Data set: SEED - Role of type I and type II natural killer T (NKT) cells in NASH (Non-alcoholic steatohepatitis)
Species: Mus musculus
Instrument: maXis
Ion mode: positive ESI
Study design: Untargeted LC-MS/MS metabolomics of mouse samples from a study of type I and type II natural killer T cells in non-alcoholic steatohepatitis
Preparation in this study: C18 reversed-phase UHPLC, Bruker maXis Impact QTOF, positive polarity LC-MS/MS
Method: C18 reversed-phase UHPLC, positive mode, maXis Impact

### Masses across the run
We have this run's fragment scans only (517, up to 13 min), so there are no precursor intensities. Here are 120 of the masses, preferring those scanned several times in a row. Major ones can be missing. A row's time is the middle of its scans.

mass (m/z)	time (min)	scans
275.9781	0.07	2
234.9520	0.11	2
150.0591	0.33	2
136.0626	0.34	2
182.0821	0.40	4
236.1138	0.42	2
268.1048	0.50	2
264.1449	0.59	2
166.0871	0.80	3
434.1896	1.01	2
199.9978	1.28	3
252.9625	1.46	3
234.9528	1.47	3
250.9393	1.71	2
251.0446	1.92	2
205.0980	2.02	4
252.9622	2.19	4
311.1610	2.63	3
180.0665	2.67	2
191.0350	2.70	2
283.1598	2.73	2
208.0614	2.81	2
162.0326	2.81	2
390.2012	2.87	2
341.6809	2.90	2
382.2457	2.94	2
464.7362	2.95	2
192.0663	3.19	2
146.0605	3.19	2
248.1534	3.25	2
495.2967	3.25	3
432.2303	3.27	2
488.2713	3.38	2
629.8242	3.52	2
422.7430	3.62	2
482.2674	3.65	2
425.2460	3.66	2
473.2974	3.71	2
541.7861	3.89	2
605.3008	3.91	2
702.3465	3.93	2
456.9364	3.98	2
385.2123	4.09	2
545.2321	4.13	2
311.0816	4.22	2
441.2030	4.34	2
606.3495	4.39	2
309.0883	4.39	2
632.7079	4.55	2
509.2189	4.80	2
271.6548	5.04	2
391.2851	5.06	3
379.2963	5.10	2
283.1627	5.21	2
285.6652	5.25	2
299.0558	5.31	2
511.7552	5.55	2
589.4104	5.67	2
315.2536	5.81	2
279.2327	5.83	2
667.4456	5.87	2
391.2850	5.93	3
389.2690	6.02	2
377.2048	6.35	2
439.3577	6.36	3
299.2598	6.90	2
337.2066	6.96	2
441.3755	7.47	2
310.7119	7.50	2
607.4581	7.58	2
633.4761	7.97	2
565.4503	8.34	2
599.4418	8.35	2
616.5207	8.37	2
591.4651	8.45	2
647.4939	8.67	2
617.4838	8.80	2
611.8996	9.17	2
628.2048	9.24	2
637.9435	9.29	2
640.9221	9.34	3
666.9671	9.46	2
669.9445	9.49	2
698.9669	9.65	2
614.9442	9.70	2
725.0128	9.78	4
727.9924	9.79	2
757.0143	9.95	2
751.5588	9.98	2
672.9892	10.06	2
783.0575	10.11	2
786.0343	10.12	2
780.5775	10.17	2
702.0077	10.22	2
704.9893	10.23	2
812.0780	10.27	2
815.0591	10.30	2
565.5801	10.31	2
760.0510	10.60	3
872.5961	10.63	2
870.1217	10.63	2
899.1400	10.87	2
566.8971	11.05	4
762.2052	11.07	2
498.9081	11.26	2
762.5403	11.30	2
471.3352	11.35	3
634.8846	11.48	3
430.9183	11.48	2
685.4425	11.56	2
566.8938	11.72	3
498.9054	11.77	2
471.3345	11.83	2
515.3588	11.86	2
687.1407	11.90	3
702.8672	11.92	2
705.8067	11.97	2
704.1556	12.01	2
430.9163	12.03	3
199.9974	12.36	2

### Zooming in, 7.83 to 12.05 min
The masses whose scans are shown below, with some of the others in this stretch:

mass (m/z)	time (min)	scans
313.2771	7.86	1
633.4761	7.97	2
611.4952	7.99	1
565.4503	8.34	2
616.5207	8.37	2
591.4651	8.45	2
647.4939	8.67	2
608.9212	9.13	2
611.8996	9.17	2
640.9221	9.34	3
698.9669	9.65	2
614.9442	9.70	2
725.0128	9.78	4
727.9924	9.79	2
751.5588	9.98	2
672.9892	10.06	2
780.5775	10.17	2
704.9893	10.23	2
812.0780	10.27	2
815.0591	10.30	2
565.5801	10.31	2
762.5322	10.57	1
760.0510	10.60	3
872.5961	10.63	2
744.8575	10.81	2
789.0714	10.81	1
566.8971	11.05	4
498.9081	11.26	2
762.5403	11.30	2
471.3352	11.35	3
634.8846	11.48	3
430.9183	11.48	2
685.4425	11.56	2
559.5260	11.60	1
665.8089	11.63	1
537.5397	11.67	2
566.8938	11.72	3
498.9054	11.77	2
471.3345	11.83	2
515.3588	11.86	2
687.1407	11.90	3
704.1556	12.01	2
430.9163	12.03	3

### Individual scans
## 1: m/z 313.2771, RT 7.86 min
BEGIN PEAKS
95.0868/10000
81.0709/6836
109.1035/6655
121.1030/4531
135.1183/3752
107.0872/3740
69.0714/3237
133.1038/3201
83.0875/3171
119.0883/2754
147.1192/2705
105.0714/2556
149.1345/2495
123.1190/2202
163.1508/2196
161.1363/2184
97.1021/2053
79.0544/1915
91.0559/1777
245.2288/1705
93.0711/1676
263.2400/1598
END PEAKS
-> The ion is C19H37O3+. This scan alone may not settle the call. Some main peaks are unassigned, so the spectrum may be mixed.

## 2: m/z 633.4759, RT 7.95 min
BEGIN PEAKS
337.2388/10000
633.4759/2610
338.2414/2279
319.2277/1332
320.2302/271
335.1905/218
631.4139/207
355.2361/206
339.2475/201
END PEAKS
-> C36H66NaO7+; most likely C36H66O7 as [M+Na]+. No structure assigned.
Chance of each structure for C36H66O7 [M+Na]+:
- 6% CCCCCC=CCC(O)C(O)CCCCCCCC(=O)OC(CCCCCCCC(=O)O)C(O)CC=CCCCCC (in silico)
- 3% CCCCCC=CCC(O)C(O)CCCCCCCC(=O)OC(CC=CCCCCC)C(O)CCCCCCCC(=O)O (in silico)
- 3% CCCCCCC(O)CC=CCCCCCCC(O)C(=O)OC(CCCCCCC=CCC(O)CCCCCC)C(=O)O (in silico)
- 88% not listed

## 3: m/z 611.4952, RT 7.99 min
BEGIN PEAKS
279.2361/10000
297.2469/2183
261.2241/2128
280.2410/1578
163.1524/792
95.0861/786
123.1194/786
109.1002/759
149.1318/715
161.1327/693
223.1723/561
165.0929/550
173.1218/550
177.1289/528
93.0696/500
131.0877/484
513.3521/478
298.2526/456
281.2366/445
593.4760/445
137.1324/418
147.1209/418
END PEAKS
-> Elutes with scan 2, and together they fit one molecule, C36H66O7, as [M+Na]+ there and [M+H]+ here. From this scan alone: By mass alone: 165.0929 C10H13O2+, 161.1327 C12H17+, 95.0861 C7H11+.

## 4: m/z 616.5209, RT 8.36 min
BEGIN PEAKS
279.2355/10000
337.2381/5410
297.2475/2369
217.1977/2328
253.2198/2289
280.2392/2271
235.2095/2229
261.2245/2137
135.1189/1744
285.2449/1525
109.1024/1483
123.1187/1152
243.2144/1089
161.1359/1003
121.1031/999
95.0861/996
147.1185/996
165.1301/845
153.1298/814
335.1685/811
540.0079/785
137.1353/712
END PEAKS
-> Ion formula probably C35H70NO7+. Some main peaks are unassigned, so the spectrum may be mixed.

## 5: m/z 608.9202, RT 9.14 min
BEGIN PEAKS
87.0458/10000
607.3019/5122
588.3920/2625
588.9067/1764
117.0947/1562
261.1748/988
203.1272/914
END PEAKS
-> Likely siloxane background ion. This scan alone may not settle the call.

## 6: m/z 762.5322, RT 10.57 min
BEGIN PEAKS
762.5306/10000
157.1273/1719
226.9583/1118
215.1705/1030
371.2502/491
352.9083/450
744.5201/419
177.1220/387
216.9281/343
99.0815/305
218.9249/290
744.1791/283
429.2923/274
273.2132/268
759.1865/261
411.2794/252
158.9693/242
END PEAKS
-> Mass differences fit H2O to 744.5201. By mass alone: 99.0815 C6H11O+.

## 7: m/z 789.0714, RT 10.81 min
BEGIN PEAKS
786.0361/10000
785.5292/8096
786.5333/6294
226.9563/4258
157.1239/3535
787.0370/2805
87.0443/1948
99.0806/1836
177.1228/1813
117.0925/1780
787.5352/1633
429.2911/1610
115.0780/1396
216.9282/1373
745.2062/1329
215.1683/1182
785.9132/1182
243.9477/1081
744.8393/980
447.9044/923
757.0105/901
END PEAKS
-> By mass alone: 157.1239 C9H17O2+, 117.0925 C6H13O2+, 87.0443 C4H7O2+.

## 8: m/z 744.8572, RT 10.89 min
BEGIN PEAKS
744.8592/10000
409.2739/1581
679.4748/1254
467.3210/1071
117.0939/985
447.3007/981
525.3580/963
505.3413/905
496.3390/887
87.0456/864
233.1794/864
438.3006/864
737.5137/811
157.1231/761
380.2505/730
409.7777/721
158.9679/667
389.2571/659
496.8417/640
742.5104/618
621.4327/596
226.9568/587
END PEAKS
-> By mass alone: 87.0456 C4H7O2+.

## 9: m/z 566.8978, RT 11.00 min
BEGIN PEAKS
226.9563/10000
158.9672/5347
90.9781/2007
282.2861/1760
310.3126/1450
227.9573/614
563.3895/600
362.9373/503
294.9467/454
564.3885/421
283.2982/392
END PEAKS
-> Likely inorganic or metal-containing ion.

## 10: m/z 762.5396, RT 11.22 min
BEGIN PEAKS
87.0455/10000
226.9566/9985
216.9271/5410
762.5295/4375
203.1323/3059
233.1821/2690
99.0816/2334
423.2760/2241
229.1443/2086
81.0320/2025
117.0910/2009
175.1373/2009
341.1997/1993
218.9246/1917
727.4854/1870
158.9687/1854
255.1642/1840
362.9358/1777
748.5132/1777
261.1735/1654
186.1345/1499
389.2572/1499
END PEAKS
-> By mass alone: 99.0816 C6H11O+, 87.0455 C4H7O2+.

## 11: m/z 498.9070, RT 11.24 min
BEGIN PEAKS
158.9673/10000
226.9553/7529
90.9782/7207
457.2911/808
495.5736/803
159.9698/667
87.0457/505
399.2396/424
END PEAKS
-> Reads as salt cluster ion (C7H3O10F6Na6+).

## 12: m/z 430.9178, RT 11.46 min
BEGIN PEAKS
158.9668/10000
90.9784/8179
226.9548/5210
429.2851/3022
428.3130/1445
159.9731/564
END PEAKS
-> Likely salt cluster ion.

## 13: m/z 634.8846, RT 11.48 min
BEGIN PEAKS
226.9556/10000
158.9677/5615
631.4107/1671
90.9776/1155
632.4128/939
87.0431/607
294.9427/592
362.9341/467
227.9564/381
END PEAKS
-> Likely inorganic or metal-containing ion.

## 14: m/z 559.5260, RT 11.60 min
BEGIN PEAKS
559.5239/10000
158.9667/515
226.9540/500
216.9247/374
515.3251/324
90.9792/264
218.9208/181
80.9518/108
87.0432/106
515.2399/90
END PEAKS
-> Likely inorganic or metal-containing ion.

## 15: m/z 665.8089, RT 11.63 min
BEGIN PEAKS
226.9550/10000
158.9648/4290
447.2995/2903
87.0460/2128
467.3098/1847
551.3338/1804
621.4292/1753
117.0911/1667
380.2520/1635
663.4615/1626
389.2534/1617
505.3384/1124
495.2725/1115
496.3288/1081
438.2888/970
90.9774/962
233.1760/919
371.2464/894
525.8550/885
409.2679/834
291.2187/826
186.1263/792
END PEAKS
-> Likely inorganic or metal-containing ion. This scan alone may not settle the call.

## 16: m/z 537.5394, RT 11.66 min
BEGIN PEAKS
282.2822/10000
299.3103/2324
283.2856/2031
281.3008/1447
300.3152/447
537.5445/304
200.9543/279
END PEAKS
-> [M+H]+ of C34H68N2O2; a weak lead is N-[2-(hexadecanoylamino)ethyl]hexadecanamide, CCCCCCCCCCCCCCCC(=O)NCCNC(=O)CCCCCCCCCCCCCCC or something close to it. This scan alone may not settle the call.
Assigned peaks:
- m/z 282.2822 C18H36NO+

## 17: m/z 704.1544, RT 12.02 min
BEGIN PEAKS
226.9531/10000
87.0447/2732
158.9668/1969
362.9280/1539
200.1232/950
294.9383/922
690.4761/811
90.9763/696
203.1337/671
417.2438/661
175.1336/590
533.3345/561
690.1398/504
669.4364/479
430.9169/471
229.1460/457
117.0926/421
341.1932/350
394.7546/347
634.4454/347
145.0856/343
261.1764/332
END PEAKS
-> Level 4: C28H31F2N3O14S | [M+H]+.
Assigned peaks:
- m/z 87.0447 C4H7O2+
- m/z 117.0926 C6H13O2+
- m/z 175.1336 C9H19O3+
- m/z 200.1232 C9H18N3S+
- m/z 229.1460 C12H21O4+
- m/z 690.1398 C27H30F2N3O14S+

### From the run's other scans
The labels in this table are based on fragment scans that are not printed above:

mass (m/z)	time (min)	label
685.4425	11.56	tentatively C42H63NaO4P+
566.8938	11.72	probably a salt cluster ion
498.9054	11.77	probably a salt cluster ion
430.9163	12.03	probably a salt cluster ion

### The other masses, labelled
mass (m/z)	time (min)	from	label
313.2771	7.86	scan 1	probably C19H37O3+ (the spectrum may be mixed)
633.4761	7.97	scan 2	probably C36H66O7 [M+Na]+
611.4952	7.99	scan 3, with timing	probably [M+H]+ of the molecule that gives 633.4761 (C36H66O7)
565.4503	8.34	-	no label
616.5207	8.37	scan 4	tentatively C35H70NO7+ (the spectrum may be mixed)
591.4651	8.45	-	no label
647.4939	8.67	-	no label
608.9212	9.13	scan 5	probably a siloxane background ion
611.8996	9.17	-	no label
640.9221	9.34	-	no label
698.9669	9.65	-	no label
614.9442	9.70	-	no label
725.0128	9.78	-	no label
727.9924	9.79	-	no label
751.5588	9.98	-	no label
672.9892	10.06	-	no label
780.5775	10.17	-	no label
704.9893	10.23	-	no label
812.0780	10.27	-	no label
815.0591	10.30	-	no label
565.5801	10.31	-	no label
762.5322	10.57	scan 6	no label
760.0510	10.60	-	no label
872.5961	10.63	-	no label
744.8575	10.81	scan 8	no label
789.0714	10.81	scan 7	no label
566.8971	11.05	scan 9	probably an inorganic or metal-containing ion
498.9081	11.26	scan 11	probably a salt cluster ion
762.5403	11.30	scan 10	no label
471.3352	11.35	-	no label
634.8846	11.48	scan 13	probably an inorganic or metal-containing ion
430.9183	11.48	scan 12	probably a salt cluster ion
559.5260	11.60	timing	probably [M+Na]+ of the molecule that gives 537.5397 (tentatively N-[2-(hexadecanoylamino)ethyl]hexadecanamide or an isomer), usually a lab contaminant
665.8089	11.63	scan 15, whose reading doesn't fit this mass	no label
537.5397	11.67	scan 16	tentatively N-[2-(hexadecanoylamino)ethyl]hexadecanamide or an isomer, C34H68N2O2 [M+H]+, usually a lab contaminant
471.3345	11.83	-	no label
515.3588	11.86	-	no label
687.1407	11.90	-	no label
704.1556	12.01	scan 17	probably C28H31F2N3O14S [M+H]+

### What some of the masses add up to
- At 7.97 min, 2 masses probably come from one molecule, C36H66O7: 633.4761 [M+Na]+ and 611.4952 [M+H]+.
- At 11.67 min, 2 masses probably come from one molecule, tentatively N-[2-(hexadecanoylamino)ethyl]hexadecanamide or an isomer (C34H68N2O2), usually a lab contaminant: 537.5397 [M+H]+ and 559.5260 [M+Na]+.